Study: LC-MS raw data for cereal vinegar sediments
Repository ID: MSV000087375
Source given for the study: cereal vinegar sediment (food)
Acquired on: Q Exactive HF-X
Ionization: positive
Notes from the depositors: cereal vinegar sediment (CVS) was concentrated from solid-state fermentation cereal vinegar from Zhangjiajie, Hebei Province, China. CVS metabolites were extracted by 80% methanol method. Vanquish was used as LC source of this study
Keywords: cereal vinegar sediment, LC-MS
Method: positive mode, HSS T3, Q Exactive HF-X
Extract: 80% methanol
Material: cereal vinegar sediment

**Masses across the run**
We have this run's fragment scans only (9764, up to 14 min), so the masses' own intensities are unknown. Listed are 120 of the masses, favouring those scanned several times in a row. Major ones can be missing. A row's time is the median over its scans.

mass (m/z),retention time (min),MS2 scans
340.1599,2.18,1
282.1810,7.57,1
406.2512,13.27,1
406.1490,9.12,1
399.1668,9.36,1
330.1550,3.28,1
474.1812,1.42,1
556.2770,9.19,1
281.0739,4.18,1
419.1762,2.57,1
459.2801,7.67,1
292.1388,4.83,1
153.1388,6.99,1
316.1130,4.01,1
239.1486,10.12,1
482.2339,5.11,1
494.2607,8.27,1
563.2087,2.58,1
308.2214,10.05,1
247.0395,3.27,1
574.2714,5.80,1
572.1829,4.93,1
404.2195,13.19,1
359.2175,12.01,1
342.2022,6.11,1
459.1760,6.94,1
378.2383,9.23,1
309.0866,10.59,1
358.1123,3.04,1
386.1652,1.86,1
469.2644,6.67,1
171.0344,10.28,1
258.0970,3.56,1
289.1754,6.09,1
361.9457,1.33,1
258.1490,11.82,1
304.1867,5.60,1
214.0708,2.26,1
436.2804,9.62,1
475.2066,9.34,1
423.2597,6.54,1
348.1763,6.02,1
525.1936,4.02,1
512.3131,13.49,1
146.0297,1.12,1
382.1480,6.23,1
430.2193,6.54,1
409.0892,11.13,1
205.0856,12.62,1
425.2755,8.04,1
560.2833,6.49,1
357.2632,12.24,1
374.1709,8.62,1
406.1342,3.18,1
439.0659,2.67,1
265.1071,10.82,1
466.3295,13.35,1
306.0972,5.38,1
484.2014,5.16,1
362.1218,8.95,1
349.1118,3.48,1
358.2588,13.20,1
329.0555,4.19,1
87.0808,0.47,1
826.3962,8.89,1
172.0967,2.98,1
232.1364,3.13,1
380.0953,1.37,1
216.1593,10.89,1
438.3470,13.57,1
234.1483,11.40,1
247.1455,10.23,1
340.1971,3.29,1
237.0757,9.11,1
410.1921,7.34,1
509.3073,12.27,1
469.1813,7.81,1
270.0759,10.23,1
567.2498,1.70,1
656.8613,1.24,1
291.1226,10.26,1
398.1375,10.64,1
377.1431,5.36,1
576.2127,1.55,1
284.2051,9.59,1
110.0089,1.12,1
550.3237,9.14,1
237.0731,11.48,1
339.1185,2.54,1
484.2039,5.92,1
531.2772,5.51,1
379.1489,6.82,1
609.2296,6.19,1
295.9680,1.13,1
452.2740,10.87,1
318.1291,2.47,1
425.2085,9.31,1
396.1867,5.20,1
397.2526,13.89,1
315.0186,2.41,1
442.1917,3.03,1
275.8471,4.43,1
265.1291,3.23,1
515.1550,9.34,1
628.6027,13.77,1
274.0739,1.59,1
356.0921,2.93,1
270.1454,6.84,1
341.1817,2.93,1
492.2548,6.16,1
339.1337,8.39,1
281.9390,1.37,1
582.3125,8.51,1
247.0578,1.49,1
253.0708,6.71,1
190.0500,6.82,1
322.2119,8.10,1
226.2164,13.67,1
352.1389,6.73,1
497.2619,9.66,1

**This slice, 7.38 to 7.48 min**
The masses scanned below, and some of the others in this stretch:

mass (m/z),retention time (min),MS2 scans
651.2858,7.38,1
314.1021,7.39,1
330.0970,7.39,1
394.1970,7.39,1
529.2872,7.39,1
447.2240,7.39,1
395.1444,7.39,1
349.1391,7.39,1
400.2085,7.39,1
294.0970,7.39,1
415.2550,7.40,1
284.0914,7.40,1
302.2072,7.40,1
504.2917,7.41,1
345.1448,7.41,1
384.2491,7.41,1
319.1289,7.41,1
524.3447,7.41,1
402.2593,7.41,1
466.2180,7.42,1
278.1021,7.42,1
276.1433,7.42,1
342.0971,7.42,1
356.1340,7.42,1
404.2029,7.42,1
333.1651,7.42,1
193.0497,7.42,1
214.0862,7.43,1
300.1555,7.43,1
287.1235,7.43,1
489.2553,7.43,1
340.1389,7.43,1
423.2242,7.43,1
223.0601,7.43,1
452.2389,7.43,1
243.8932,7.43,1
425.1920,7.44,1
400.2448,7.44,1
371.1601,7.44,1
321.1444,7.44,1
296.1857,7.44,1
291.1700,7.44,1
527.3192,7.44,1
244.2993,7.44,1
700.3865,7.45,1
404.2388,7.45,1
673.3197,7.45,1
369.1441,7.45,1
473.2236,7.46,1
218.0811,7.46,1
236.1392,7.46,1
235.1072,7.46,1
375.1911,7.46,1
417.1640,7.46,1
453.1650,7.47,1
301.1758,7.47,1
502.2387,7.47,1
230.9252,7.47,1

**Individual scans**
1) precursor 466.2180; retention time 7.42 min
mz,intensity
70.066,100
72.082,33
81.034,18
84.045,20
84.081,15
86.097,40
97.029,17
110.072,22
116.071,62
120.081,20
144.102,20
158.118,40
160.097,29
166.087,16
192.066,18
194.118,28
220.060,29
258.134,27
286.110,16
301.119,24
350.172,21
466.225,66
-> By mass alone: 160.097 C7H14NO3+, 158.118 C8H16NO2+, 120.081 C8H10N+, 116.071 C5H10NO2+, 110.072 C5H8N3+, 97.029 C5H5O2+, 86.097 C5H12N+, 84.081 C5H10N+, 84.045 C4H6NO+, 81.034 C5H5O+, 72.082 C4H10N+, 70.066 C4H8N+. Often a marker: 120.081 (phenylalanine immonium), 110.072 (histidine immonium), 86.097 (leucine or isoleucine immonium); isomers are possible. Candidate ion formulas, none certain: C22H32N3O8+, score 0.29. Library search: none.

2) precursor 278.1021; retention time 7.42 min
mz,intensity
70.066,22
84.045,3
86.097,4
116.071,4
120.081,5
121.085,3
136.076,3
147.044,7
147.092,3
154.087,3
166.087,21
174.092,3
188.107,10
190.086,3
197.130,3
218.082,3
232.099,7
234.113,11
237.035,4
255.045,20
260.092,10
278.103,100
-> Best ion formula, uncertain: C14H16NO5+.
Assigned peaks:
- m/z 278.103 precursor
- m/z 234.113 C13H16NO3+ (CO2 lost)
- m/z 218.082 C12H12NO3+ (C2H4O2 lost)
- m/z 188.107 C12H14NO+ (C2H2O4 lost)
- m/z 174.092 C11H12NO+
- m/z 166.087 C9H12NO2+
- m/z 154.087 C8H12NO2+
- m/z 147.044 C9H7O2+
- m/z 136.076 C8H10NO+
- m/z 120.081 C8H10N+
- m/z 116.071 C5H10NO2+
- m/z 84.045 C4H6NO+
- m/z 70.066 C4H8N+

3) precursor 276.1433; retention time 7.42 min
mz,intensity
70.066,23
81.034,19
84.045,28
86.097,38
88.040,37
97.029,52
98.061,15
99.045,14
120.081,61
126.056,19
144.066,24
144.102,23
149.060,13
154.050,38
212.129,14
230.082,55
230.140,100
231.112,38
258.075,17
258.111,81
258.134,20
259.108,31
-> Losses from the precursor: H2O to 258.134, CH2O2 to 230.140, CH2O2 + H2O to 212.129, C5H8O4 to 144.102. Candidate ion formulas, none certain: C12H22NO6+, score 0.83. If right, neutral C12H21NO6, [M+H]+. Assuming C12H22NO6+: fragment formulas: 258.134 C12H20NO5+, 230.140 C11H20NO4+, 212.129 C11H18NO3+, 149.060 C9H9O2+, 144.102 C7H14NO2+, 144.066 C6H10NO3+, 126.056 C6H8NO2+, 120.081 C8H10N+, 99.045 C5H7O2+, 98.061 C5H8NO+, 97.029 C5H5O2+, 88.040 C3H6NO2+, 86.097 C5H12N+, 84.045 C4H6NO+, 81.034 C5H5O+, 70.066 C4H8N+. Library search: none.

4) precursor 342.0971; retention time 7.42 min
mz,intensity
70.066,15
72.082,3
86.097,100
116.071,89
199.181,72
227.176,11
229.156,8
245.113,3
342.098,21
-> By mass alone: 116.071 C5H10NO2+, 86.097 C5H12N+, 70.066 C4H8N+. Often a marker: 86.097 (leucine or isoleucine immonium); isomers are possible. No formula scored well. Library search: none.

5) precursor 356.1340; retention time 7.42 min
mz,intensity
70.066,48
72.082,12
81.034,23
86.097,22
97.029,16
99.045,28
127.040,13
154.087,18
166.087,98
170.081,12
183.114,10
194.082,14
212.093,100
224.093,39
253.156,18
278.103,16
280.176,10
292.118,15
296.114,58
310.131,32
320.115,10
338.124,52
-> Composition C16H22NO8+; not identified further.
Assigned peaks:
- m/z 338.124 C16H20NO7+ (H2O lost)
- m/z 320.115 C16H18NO6+ (2 H2O lost)
- m/z 310.131 C15H20NO6+ (CH2O2 lost)
- m/z 296.114 C14H18NO6+ (C2H4O2 lost)
- m/z 292.118 C15H18NO5+ (CH2O2 + H2O lost)
- m/z 278.103 C14H16NO5+ (C2H6O3 lost)
- m/z 224.093 C11H14NO4+
- m/z 212.093 C10H14NO4+
- m/z 194.082 C10H12NO3+
- m/z 170.081 C8H12NO3+
- m/z 166.087 C9H12NO2+
- m/z 154.087 C8H12NO2+
- m/z 127.040 C6H7O3+
- m/z 99.045 C5H7O2+
- m/z 97.029 C5H5O2+
- m/z 86.097 C5H12N+
- m/z 81.034 C5H5O+
- m/z 72.082 C4H10N+
- m/z 70.066 C4H8N+

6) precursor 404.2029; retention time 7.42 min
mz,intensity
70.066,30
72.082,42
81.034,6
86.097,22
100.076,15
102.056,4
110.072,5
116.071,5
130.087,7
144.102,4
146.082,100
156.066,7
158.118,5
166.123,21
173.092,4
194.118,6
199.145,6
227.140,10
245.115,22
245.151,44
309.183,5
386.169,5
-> By mass alone: 166.123 C10H16NO+, 146.082 C6H12NO3+, 130.087 C6H12NO2+, 116.071 C5H10NO2+, 110.072 C5H8N3+, 100.076 C5H10NO+, 86.097 C5H12N+, 81.034 C5H5O+, 72.082 C4H10N+, 70.066 C4H8N+. Often a marker: 86.097 (leucine or isoleucine immonium), 70.066 (proline immonium); isomers are possible. Candidate ion formulas, none certain: C17H30N3O8+, score 0.39. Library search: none.

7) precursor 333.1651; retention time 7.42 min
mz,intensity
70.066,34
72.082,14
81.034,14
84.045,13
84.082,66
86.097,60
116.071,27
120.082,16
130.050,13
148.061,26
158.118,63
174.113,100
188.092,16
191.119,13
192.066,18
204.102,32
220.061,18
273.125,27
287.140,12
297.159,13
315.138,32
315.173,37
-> C14H25N2O7+; most likely C14H24N2O7 as [M+H]+. No structure assigned. A better scan would help confirm this.
Assigned peaks:
- m/z 220.061 C11H10NO4+
- m/z 204.102 C12H14NO2+
- m/z 191.119 C11H15N2O+
- m/z 188.092 C8H14NO4+
- m/z 174.113 C8H16NO3+
- m/z 158.118 C8H16NO2+
- m/z 148.061 C5H10NO4+
- m/z 130.050 C5H8NO3+
- m/z 120.082 C8H10N+
- m/z 116.071 C5H10NO2+
- m/z 86.097 C5H12N+
- m/z 84.082 C5H10N+
- m/z 84.045 C4H6NO+
- m/z 81.034 C5H5O+
- m/z 72.082 C4H10N+
- m/z 70.066 C4H8N+

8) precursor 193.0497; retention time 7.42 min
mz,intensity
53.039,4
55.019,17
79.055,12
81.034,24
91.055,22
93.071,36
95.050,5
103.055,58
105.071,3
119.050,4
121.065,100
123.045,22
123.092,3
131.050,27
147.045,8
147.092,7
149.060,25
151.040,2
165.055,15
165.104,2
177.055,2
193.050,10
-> Level 3: related to the [M+H-H2O]+ ion of Genipin, COC(=O)C1=COC(O)C2C(CO)=CCC12, with -CH4 (-16.0313 Da). That gives C10H9O4+. Treat the relationship as a lead only.
Assigned peaks:
- m/z 193.050 precursor
- m/z 165.055 C9H9O3+ (CO lost)
- m/z 151.040 C8H7O3+ (C2H2O lost)
- m/z 149.060 C9H9O2+ (CO2 lost)
- m/z 147.045 C9H7O2+ (CH2O2 lost)
- m/z 131.050 C9H7O+ (CH2O3 lost)
- m/z 121.065 C8H9O+ (C2O3 lost)
- m/z 119.050 C8H7O+ (C2H2O3 lost)
- m/z 105.071 C8H9+ (C2O4 lost)
- m/z 103.055 C8H7+ (C2H2O4 lost)
- m/z 95.050 C6H7O+ (C4H2O3 lost)
- m/z 93.071 C7H9+ (C3O4 lost)
- m/z 91.055 C7H7+
- m/z 81.034 C5H5O+
- m/z 79.055 C6H7+
- m/z 55.019 C3H3O+
- m/z 53.039 C4H5+

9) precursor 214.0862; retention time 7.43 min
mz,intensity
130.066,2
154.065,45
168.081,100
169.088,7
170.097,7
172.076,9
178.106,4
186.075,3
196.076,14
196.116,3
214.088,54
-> Composition C13H12NO2+; not identified further.
Assigned peaks:
- m/z 214.088 precursor
- m/z 196.076 C13H10NO+ (H2O lost)
- m/z 172.076 C11H10NO+ (C2H2O lost)
- m/z 170.097 C12H12N+ (CO2 lost)
- m/z 168.081 C12H10N+ (CH2O2 lost)
- m/z 154.065 C11H8N+ (C2H4O2 lost)

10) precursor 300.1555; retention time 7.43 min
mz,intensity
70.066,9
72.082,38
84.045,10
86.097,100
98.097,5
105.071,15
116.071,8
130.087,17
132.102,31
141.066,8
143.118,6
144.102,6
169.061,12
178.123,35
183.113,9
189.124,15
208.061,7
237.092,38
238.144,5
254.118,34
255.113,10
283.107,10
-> Best ion formula, uncertain: C13H22N3O5+.
Assigned peaks:
- m/z 208.061 C10H10NO4+
- m/z 189.124 C8H17N2O3+
- m/z 183.113 C9H15N2O2+
- m/z 178.123 C11H16NO+
- m/z 169.061 C7H9N2O3+
- m/z 144.102 C7H14NO2+
- m/z 143.118 C7H15N2O+
- m/z 141.066 C6H9N2O2+
- m/z 132.102 C6H14NO2+
- m/z 130.087 C6H12NO2+
- m/z 116.071 C5H10NO2+
- m/z 105.071 C8H9+
- m/z 98.097 C6H12N+
- m/z 86.097 C5H12N+
- m/z 84.045 C4H6NO+
- m/z 72.082 C4H10N+
- m/z 70.066 C4H8N+

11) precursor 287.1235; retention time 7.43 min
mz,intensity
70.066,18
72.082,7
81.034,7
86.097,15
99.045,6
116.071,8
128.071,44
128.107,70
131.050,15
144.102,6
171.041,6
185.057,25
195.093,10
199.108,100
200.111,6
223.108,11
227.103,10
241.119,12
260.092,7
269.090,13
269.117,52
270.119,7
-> C12H19N2O6+; most likely C12H18N2O6 as [M+H]+. No structure assigned.
Assigned peaks:
- m/z 269.090 C12H15NO6+•
- m/z 241.119 C11H17N2O4+ (CH2O2 lost)
- m/z 227.103 C10H15N2O4+ (C2H4O2 lost)
- m/z 223.108 C11H15N2O3+ (CH2O2 + H2O lost)
- m/z 199.108 C9H15N2O3+ (C3H4O3 lost)
- m/z 185.057 C7H9N2O4+
- m/z 171.041 C6H7N2O4+
- m/z 144.102 C7H14NO2+
- m/z 131.050 C9H7O+
- m/z 128.107 C7H14NO+
- m/z 128.071 C6H10NO2+
- m/z 116.071 C5H10NO2+
- m/z 99.045 C5H7O2+
- m/z 86.097 C5H12N+
- m/z 81.034 C5H5O+
- m/z 72.082 C4H10N+
- m/z 70.066 C4H8N+

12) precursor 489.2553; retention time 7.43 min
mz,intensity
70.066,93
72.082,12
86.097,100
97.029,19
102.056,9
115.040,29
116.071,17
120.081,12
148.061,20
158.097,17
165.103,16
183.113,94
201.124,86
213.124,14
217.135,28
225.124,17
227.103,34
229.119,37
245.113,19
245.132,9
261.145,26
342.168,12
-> Best ion formula, uncertain: C21H37N4O9+.
Assigned peaks:
- m/z 342.168 C15H24N3O6+
- m/z 261.145 C11H21N2O5+
- m/z 229.119 C10H17N2O4+
- m/z 227.103 C10H15N2O4+
- m/z 225.124 C11H17N2O3+
- m/z 217.135 C13H17N2O+
- m/z 213.124 C10H17N2O3+
- m/z 201.124 C9H17N2O3+
- m/z 183.113 C9H15N2O2+
- m/z 165.103 C9H13N2O+
- m/z 158.097 C11H12N+
- m/z 148.061 C5H10NO4+
- m/z 120.081 C8H10N+
- m/z 116.071 C5H10NO2+
- m/z 115.040 C5H7O3+
- m/z 102.056 C4H8NO2+
- m/z 97.029 C5H5O2+
- m/z 86.097 C5H12N+
- m/z 72.082 C4H10N+
- m/z 70.066 C4H8N+

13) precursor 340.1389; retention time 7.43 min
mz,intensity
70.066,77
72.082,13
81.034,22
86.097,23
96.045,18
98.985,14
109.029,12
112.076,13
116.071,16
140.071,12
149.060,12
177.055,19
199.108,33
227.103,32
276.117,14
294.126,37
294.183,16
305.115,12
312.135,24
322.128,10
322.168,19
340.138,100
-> By mass alone: 140.071 C7H10NO2+, 116.071 C5H10NO2+, 112.076 C6H10NO+, 109.029 C6H5O2+, 96.045 C5H6NO+, 86.097 C5H12N+, 81.034 C5H5O+, 72.082 C4H10N+, 70.066 C4H8N+. Often a marker: 86.097 (leucine or isoleucine immonium), 70.066 (proline immonium); isomers are possible. No formula scored well. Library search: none.

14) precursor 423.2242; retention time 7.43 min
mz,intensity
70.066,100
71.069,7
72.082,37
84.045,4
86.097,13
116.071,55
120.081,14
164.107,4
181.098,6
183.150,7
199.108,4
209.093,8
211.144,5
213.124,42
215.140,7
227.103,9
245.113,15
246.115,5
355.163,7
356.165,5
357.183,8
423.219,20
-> By mass alone: 120.081 C8H10N+, 116.071 C5H10NO2+, 86.097 C5H12N+, 72.082 C4H10N+, 70.066 C4H8N+. Often a marker: 70.066 (proline immonium); isomers are possible. No formula scored well. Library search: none.

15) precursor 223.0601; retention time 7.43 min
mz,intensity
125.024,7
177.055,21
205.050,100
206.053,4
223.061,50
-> C11H11O5+; most likely C11H10O5 as [M+H]+. No structure assigned.
Assigned peaks:
- m/z 223.061 precursor
- m/z 205.050 C11H9O4+ (H2O lost)
- m/z 177.055 C10H9O3+ (CH2O2 lost)
- m/z 125.024 C6H5O3+ (C5H6O2 lost)

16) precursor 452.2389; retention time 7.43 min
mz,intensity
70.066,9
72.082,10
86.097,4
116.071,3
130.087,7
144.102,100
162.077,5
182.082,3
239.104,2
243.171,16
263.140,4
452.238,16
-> C22H34N3O7+; most likely C22H33N3O7 as [M+H]+. No structure assigned. Likely class: Carboxylic acids and derivatives.
Assigned peaks:
- m/z 452.238 precursor
- m/z 243.171 C12H23N2O3+
- m/z 162.077 C6H12NO4+
- m/z 144.102 C7H14NO2+
- m/z 130.087 C6H12NO2+
- m/z 86.097 C5H12N+
- m/z 72.082 C4H10N+
- m/z 70.066 C4H8N+

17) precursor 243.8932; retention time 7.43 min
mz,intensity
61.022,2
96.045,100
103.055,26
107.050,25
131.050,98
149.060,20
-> No formula scored well. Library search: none.

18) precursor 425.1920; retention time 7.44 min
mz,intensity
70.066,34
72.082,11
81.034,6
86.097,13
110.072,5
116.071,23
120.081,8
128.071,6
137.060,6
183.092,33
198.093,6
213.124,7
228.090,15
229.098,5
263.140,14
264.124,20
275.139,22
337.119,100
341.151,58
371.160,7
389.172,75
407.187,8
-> C20H29N2O8+; most likely C20H28N2O8 as [M+H]+. No structure assigned. Likely class: Carboxylic acids and derivatives.
Ranked candidates for C20H28N2O8 [M+H]+:
- 0.10 O=C(CNC(Cc1ccccc1)C(=O)N1CCCC1C(=O)O)C(O)C(O)C(O)CO (in silico)
- 0.03 O=C(O)C1CCCN1C(=O)C(Cc1ccccc1)NCC1(O)OC(CO)C(O)C1O (in silico)
- 0.87 something else
Assigned peaks:
- m/z 389.172 C20H25N2O6+ (2 H2O lost)
- m/z 341.151 C19H21N2O4+
- m/z 337.119 C19H17N2O4+
- m/z 275.139 C15H19N2O3+
- m/z 264.124 C14H18NO4+
- m/z 263.140 C14H19N2O3+
- m/z 229.098 C13H13N2O2+
- m/z 228.090 C13H12N2O2+•
- m/z 213.124 C10H17N2O3+
- m/z 198.093 C13H12NO+
- m/z 183.092 C12H11N2+
- m/z 137.060 C8H9O2+
- m/z 128.071 C6H10NO2+
- m/z 120.081 C8H10N+
- m/z 116.071 C5H10NO2+
- m/z 86.097 C5H12N+
- m/z 81.034 C5H5O+
- m/z 72.082 C4H10N+
- m/z 70.066 C4H8N+

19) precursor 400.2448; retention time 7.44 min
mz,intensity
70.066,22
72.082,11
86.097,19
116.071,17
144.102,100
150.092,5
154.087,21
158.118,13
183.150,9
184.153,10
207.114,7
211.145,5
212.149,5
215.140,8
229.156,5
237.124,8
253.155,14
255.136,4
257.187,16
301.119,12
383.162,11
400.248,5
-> C19H34N3O6+; most likely C19H33N3O6 as [M+H]+. No structure assigned.
Assigned peaks:
- m/z 400.248 precursor
- m/z 257.187 C13H25N2O3+
- m/z 255.136 C12H19N2O4+
- m/z 253.155 C13H21N2O3+
- m/z 237.124 C12H17N2O3+
- m/z 229.156 C11H21N2O3+
- m/z 215.140 C10H19N2O3+
- m/z 211.145 C11H19N2O2+
- m/z 207.114 C11H15N2O2+
- m/z 183.150 C10H19N2O+
- m/z 158.118 C8H16NO2+
- m/z 154.087 C8H12NO2+
- m/z 150.092 C9H12NO+
- m/z 144.102 C7H14NO2+
- m/z 116.071 C5H10NO2+
- m/z 86.097 C5H12N+
- m/z 72.082 C4H10N+
- m/z 70.066 C4H8N+

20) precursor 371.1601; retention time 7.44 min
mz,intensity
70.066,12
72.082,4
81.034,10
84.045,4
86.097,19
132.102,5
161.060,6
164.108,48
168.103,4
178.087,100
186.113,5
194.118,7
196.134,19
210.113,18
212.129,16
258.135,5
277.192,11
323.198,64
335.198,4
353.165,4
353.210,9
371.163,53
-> By mass alone: 164.108 C10H14NO+, 86.097 C5H12N+, 81.034 C5H5O+, 70.066 C4H8N+. Often a marker: 86.097 (leucine or isoleucine immonium); isomers are possible. No formula scored well. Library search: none.

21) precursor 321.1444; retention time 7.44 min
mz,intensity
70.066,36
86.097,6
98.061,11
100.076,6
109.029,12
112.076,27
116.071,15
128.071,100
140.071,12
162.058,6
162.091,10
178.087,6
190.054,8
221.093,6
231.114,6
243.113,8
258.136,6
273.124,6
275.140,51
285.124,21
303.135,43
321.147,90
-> C16H21N2O5+; most likely C16H20N2O5 as [M+H]+. No structure assigned. Likely class: Carboxylic acids and derivatives.
Assigned peaks:
- m/z 321.147 precursor
- m/z 303.135 C16H19N2O4+ (H2O lost)
- m/z 285.124 C16H17N2O3+ (2 H2O lost)
- m/z 275.140 C15H19N2O3+ (CH2O2 lost)
- m/z 273.124 C15H17N2O3+ (CH4O2 lost)
- m/z 243.113 C14H15N2O2+ (C2H6O3 lost)
- m/z 231.114 C13H15N2O2+ (C3H6O3 lost)
- m/z 221.093 C11H13N2O3+
- m/z 178.087 C10H12NO2+
- m/z 162.091 C10H12NO+
- m/z 140.071 C7H10NO2+
- m/z 128.071 C6H10NO2+
- m/z 116.071 C5H10NO2+
- m/z 112.076 C6H10NO+
- m/z 109.029 C6H5O2+
- m/z 100.076 C5H10NO+
- m/z 98.061 C5H8NO+
- m/z 86.097 C5H12N+
- m/z 70.066 C4H8N+

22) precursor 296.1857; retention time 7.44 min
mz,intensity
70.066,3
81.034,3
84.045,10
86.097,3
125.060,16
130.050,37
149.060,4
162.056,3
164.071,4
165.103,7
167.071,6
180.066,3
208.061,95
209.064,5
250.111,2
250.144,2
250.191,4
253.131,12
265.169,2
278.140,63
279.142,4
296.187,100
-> Best ion formula, uncertain: C16H26NO4+. The call may need more than this one scan.

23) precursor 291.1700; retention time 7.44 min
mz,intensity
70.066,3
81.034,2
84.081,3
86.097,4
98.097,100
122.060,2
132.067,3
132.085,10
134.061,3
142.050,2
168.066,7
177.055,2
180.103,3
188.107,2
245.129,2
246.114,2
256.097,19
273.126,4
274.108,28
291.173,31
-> Best ion formula, uncertain: C16H23N2O3+.
Assigned peaks:
- m/z 291.173 precursor
- m/z 168.066 C8H10NO3+
- m/z 98.097 C6H12N+
- m/z 86.097 C5H12N+

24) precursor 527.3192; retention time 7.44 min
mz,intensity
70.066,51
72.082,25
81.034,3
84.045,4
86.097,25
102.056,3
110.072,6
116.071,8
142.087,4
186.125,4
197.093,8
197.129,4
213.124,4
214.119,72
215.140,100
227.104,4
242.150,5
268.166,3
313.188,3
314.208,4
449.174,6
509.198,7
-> By mass alone: 116.071 C5H10NO2+, 110.072 C5H8N3+, 86.097 C5H12N+, 72.082 C4H10N+, 70.066 C4H8N+. Often a marker: 86.097 (leucine or isoleucine immonium), 70.066 (proline immonium); isomers are possible. No formula scored well. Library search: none.

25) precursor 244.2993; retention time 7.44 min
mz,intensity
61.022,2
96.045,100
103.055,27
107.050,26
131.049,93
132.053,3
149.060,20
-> No formula scored well. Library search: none.

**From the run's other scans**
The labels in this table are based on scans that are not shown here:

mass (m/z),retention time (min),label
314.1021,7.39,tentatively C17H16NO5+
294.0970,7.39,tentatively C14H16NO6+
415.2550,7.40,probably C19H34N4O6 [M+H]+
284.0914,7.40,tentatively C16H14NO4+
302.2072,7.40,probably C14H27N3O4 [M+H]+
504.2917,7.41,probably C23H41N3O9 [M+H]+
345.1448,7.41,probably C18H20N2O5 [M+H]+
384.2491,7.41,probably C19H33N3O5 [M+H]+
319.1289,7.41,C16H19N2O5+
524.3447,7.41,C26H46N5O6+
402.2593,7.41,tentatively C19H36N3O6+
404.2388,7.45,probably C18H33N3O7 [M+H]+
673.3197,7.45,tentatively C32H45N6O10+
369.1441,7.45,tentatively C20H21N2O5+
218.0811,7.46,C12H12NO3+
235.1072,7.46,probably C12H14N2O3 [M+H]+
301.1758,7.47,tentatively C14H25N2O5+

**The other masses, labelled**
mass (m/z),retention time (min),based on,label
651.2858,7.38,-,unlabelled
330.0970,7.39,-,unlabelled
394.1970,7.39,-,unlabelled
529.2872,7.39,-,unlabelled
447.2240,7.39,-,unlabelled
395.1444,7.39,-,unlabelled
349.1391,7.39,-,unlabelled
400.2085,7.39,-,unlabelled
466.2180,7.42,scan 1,unlabelled
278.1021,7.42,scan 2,tentatively C14H16NO5+
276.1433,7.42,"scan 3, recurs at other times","unlabelled (perhaps background, or a peak's tail)"
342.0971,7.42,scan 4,unlabelled
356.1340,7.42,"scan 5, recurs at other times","C16H22NO8+ (perhaps background, or a peak's tail)"
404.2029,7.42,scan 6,unlabelled
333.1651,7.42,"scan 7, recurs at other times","probably C14H24N2O7 [M+H]+ (perhaps background, or a peak's tail)"
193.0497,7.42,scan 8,C10H9O4+
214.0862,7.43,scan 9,C13H12NO2+
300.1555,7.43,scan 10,tentatively C13H22N3O5+
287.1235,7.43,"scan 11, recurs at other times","probably C12H18N2O6 [M+H]+ (perhaps background, or a peak's tail)"
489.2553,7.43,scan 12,tentatively C21H37N4O9+
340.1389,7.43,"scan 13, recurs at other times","unlabelled (perhaps background, or a peak's tail)"
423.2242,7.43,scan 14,unlabelled
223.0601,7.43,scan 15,probably C11H10O5 [M+H]+
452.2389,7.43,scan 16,probably C22H33N3O7 [M+H]+
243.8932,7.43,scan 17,unlabelled
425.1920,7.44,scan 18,probably C20H28N2O8 [M+H]+
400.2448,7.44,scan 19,probably C19H33N3O6 [M+H]+
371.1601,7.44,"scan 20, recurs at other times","unlabelled (perhaps background, or a peak's tail)"
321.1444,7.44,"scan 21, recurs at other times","probably C16H20N2O5 [M+H]+ (perhaps background, or a peak's tail)"
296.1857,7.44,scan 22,tentatively C16H26NO4+
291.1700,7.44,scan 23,tentatively C16H23N2O3+
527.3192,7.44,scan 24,unlabelled
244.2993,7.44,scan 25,unlabelled
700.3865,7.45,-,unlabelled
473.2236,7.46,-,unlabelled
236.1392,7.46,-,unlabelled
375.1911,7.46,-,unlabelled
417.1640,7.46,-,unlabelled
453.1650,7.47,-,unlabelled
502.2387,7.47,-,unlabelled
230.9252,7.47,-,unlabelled